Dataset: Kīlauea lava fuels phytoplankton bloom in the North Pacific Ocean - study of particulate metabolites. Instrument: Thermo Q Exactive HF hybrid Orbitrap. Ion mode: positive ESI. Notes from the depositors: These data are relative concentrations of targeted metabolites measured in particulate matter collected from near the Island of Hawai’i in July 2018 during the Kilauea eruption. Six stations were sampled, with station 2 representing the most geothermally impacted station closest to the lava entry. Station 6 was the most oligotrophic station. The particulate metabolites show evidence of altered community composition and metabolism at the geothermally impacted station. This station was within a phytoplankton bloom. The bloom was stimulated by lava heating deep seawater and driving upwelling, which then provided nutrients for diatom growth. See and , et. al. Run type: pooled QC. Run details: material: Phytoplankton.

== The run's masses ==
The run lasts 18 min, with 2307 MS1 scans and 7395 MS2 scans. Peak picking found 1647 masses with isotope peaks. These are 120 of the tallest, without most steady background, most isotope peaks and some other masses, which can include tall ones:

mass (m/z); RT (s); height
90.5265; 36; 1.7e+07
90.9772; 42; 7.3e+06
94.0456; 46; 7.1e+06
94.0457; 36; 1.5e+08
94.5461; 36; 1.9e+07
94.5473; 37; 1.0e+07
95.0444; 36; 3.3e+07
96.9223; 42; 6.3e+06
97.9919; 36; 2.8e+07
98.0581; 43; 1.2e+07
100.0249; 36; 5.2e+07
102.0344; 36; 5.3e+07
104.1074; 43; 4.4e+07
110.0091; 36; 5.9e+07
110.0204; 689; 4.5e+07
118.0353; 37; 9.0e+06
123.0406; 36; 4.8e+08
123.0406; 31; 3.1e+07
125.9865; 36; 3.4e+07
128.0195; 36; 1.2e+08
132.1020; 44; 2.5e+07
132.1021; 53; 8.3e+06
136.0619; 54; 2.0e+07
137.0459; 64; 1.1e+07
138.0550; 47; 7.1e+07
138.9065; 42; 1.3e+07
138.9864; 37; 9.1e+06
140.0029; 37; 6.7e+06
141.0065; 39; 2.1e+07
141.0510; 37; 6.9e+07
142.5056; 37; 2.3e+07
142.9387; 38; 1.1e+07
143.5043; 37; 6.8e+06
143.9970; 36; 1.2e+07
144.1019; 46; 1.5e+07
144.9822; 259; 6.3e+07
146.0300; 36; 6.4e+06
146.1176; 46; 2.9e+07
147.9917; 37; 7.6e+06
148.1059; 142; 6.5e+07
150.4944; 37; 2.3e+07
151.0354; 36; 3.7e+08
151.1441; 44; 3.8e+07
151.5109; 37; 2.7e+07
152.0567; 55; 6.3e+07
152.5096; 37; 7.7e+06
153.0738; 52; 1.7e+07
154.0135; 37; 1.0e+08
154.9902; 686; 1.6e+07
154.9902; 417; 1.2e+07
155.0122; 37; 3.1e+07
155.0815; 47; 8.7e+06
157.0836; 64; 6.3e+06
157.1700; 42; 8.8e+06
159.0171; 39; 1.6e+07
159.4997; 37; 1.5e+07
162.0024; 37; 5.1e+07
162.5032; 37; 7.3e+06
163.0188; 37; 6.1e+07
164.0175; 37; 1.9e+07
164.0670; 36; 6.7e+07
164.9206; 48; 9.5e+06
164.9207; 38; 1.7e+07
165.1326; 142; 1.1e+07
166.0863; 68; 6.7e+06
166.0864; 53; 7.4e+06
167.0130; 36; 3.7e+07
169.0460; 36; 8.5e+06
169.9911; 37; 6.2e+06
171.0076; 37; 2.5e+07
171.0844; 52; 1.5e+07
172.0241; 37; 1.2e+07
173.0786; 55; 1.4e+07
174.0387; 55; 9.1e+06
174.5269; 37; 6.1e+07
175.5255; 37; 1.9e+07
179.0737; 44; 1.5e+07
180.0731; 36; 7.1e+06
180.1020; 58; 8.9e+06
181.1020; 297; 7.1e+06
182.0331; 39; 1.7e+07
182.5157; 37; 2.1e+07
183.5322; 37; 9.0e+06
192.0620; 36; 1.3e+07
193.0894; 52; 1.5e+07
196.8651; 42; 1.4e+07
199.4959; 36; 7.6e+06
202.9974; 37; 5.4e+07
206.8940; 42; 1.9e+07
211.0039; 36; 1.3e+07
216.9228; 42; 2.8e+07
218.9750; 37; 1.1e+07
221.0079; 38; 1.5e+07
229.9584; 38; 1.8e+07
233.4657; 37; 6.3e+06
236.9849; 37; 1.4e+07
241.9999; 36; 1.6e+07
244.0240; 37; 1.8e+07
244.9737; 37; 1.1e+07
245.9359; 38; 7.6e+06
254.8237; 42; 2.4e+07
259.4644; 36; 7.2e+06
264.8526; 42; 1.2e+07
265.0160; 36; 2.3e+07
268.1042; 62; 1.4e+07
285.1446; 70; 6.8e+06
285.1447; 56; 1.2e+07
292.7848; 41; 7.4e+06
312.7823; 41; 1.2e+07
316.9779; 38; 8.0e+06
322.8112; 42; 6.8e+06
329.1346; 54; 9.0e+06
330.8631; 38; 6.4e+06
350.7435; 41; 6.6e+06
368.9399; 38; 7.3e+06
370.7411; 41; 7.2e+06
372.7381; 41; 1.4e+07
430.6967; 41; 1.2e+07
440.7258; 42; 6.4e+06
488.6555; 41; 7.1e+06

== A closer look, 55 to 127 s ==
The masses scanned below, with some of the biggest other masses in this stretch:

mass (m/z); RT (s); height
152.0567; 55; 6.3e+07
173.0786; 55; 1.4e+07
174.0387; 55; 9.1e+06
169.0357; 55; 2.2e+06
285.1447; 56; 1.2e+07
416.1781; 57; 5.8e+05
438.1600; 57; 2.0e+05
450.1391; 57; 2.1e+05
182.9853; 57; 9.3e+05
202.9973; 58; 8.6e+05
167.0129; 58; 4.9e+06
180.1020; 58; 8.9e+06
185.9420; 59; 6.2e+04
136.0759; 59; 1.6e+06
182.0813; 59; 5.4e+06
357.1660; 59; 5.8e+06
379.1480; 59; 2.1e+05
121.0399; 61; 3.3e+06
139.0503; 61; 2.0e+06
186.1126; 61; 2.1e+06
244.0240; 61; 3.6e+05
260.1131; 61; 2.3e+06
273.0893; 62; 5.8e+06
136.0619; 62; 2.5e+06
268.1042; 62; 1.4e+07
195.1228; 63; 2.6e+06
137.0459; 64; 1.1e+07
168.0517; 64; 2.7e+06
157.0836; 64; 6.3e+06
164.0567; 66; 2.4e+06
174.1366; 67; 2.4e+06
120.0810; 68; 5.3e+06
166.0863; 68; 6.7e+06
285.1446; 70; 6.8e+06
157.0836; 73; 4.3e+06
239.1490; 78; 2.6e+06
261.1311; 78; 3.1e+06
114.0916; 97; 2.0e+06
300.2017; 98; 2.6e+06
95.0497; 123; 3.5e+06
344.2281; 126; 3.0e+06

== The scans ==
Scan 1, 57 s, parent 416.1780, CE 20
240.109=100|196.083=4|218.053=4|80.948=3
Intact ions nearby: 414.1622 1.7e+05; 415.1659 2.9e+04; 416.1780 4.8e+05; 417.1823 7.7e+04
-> Ion C16H26N5O8+, likely [M+H]+ of C16H25N5O8; structure open. Confidence 0.89. Likely class: Pteridines and derivatives. This scan alone may not settle the call.
Peak assignments: 218.053 C5H8N5O5+

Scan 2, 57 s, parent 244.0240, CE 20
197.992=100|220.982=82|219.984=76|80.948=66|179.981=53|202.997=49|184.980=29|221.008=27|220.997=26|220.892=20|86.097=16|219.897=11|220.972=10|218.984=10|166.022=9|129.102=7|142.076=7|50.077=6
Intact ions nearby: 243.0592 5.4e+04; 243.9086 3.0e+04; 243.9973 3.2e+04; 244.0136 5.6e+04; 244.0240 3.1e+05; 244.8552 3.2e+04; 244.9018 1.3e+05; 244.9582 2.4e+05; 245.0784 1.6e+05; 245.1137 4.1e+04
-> No confident formula. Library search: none.

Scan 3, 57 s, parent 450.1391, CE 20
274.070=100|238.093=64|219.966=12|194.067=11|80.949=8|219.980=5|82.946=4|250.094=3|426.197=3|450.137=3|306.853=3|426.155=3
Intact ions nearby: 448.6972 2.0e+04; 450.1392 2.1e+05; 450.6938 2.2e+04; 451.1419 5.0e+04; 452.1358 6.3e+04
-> No confident formula. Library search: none.

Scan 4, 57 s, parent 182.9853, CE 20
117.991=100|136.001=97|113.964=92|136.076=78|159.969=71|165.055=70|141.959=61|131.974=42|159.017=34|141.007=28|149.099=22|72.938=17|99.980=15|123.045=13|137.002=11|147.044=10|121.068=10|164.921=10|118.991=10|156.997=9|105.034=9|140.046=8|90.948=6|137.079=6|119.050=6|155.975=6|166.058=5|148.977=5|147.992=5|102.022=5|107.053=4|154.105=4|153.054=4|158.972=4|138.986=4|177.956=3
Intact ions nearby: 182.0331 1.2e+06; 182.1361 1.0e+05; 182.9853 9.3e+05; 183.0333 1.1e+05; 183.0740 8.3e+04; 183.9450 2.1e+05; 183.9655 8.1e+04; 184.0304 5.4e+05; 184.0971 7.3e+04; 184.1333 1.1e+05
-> Probably not a sample metabolite as such: iron adduct ion, FeC5H7N2O2+. This scan alone may not settle the call. Confidence 0.76.

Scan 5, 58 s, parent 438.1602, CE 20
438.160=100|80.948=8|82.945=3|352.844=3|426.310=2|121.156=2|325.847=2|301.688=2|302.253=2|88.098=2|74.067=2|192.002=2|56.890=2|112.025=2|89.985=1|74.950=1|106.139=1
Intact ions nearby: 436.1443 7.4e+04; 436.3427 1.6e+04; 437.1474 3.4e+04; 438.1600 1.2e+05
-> Comes out with scan 1, and the two masses fit one molecule, C16H25N5O8, as [M+H]+ there and [M+Na]+ here. That would make the ion C16H25N5NaO8+.

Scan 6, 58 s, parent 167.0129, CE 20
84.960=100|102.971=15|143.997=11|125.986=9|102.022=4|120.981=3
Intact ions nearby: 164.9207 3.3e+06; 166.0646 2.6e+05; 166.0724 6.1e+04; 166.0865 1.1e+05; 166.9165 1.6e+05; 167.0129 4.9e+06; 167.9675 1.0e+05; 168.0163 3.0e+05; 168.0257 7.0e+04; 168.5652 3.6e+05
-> Likely inorganic or metal-containing ion. Confidence 0.80.

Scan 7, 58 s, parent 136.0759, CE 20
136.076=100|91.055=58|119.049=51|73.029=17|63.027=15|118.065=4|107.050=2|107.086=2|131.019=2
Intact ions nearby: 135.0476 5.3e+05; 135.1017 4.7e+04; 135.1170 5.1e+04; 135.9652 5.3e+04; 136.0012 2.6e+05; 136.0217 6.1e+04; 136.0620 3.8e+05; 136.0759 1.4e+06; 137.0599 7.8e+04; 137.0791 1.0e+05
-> Ion formula C8H10NO+; adduct and structure open. Confidence 1.00.
Peak assignments: 91.055 C7H7+; 118.065 C8H8N+; 119.049 C8H7O+; 136.076 precursor

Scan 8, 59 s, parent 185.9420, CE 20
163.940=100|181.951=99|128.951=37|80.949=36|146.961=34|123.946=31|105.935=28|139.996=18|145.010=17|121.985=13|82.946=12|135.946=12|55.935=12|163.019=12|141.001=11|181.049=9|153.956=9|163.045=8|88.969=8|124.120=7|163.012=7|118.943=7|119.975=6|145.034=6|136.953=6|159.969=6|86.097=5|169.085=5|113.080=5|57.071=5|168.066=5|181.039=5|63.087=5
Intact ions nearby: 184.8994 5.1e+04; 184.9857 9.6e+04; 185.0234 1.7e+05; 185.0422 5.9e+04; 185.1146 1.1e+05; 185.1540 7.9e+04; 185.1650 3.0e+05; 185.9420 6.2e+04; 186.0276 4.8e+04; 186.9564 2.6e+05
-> Likely inorganic or metal-containing ion. Confidence 0.80. The spectrum may be mixed.

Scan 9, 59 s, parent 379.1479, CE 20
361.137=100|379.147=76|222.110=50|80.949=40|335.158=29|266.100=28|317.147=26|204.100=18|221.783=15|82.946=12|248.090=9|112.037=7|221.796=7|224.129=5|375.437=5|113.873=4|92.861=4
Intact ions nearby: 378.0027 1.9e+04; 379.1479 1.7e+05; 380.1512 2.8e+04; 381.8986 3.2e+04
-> Neutral losses: H2O to 361.137, CO2 to 335.158. No confident formula. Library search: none.

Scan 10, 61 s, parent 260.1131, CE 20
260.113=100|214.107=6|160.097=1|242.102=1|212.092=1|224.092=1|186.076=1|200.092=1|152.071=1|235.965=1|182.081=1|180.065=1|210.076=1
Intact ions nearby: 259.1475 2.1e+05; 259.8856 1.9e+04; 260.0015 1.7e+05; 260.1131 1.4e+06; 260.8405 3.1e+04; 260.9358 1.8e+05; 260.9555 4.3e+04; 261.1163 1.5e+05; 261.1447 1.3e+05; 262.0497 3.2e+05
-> Ion C11H18NO6+, likely [M+H]+ of C11H17NO6; structure open. Confidence 0.90. Likely class: Carboxylic acids and derivatives.
Peak assignments: 152.071 C8H10NO2+; 160.097 C7H14NO3+; 180.065 C9H10NO3+; 182.081 C9H12NO3+; 186.076 C8H12NO4+; 200.092 C9H14NO4+; 210.076 C10H12NO4+; 212.092 C10H14NO4+; 214.107 C10H16NO4+; 224.092 C11H14NO4+; 242.102 C11H16NO5+; 260.113 precursor

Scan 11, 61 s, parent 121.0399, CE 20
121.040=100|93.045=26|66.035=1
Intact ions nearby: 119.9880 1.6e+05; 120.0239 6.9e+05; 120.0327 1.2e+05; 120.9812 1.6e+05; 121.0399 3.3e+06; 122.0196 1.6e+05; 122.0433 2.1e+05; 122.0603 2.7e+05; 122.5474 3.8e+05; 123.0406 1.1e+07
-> Ion C6H5N2O+, likely [M+H]+ of C6H4N2O; structure open. Confidence 0.85.
Peak assignments: 66.035 C4H4N+; 93.045 C5H5N2+; 121.040 precursor

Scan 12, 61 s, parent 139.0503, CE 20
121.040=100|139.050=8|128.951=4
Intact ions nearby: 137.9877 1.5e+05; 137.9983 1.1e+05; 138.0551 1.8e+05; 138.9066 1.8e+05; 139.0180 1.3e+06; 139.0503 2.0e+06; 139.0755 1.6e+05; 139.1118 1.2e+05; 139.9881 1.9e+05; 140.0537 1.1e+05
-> Ion C6H7N2O2+, likely [M+H]+ of C6H6N2O2; structure open. Confidence 0.98.
Ranked candidates for C6H6N2O2 [M+H]+: Urocanic acid, O=C(O)C=Cc1cnc[nH]1 (0.49); 2-aminonicotinic acid, Nc1ncccc1C(=O)O (0.08); other (0.43)
Peak assignments: 121.040 C6H5N2O+; 139.050 precursor

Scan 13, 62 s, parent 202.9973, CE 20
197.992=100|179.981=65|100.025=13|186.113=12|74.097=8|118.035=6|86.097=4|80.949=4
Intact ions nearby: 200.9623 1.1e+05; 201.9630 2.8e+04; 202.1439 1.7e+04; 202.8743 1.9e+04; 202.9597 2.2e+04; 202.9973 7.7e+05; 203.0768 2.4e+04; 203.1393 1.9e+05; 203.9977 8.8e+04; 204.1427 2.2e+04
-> Probably not a sample metabolite as such: magnesium adduct ion, MgC4H7N2O4S+. Confidence 0.50.

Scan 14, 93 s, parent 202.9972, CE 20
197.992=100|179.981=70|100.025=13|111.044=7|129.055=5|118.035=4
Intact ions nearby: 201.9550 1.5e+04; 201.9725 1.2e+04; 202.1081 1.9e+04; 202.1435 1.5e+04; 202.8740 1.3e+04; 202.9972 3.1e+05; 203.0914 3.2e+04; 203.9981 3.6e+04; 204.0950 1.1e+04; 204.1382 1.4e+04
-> Probably not a sample metabolite as such: magnesium adduct ion, MgC4H7N2O4S+. Confidence 0.50.

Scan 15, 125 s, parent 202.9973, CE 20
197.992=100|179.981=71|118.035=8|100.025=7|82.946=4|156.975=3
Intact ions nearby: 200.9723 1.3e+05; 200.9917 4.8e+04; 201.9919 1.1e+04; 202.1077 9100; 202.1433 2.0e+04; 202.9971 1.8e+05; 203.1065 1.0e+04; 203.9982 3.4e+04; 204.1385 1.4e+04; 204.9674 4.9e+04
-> Probably not a sample metabolite as such: magnesium adduct ion, MgC4H7N2O4S+. Confidence 0.50.

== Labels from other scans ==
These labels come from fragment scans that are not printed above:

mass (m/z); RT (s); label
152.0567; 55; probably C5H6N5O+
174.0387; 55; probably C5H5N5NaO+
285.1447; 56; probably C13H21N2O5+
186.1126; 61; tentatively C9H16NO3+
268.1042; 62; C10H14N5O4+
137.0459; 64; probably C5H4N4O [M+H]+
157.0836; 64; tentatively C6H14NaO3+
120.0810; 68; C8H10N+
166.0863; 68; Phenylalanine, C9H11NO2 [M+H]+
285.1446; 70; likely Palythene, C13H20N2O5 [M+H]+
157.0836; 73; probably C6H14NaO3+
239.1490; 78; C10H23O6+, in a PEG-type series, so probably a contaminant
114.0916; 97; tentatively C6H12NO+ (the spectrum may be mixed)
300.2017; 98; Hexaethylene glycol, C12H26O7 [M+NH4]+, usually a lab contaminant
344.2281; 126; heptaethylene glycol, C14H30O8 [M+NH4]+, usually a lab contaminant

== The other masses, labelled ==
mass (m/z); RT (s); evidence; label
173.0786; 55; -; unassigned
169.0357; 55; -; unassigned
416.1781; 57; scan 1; probably C16H25N5O8 [M+H]+
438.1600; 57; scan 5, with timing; probably [M+Na]+ of the molecule that gives 416.1781 (C16H25N5O8)
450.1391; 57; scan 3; unassigned
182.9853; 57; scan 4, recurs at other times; probably an iron adduct ion (perhaps background, or a peak's tail)
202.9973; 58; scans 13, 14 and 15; probably a magnesium adduct ion
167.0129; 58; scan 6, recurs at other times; probably an inorganic or metal-containing ion (perhaps background, or a peak's tail)
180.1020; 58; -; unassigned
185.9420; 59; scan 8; probably an inorganic or metal-containing ion
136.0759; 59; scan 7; C8H10NO+
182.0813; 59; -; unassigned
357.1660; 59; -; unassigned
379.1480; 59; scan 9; unassigned
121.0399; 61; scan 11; probably C6H4N2O [M+H]+
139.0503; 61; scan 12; probably C6H6N2O2 [M+H]+
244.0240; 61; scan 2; unassigned
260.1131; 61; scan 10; probably C11H17NO6 [M+H]+
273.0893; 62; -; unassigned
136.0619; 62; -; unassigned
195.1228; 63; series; probably an ethoxylated polymer, one of a series 44.026 Da apart in neutral mass
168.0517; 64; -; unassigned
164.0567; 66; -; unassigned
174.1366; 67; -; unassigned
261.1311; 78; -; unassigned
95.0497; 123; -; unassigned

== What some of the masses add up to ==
- At 57 s, 2 masses probably come from one molecule, C16H25N5O8: 416.1781 [M+H]+ and 438.1600 [M+Na]+.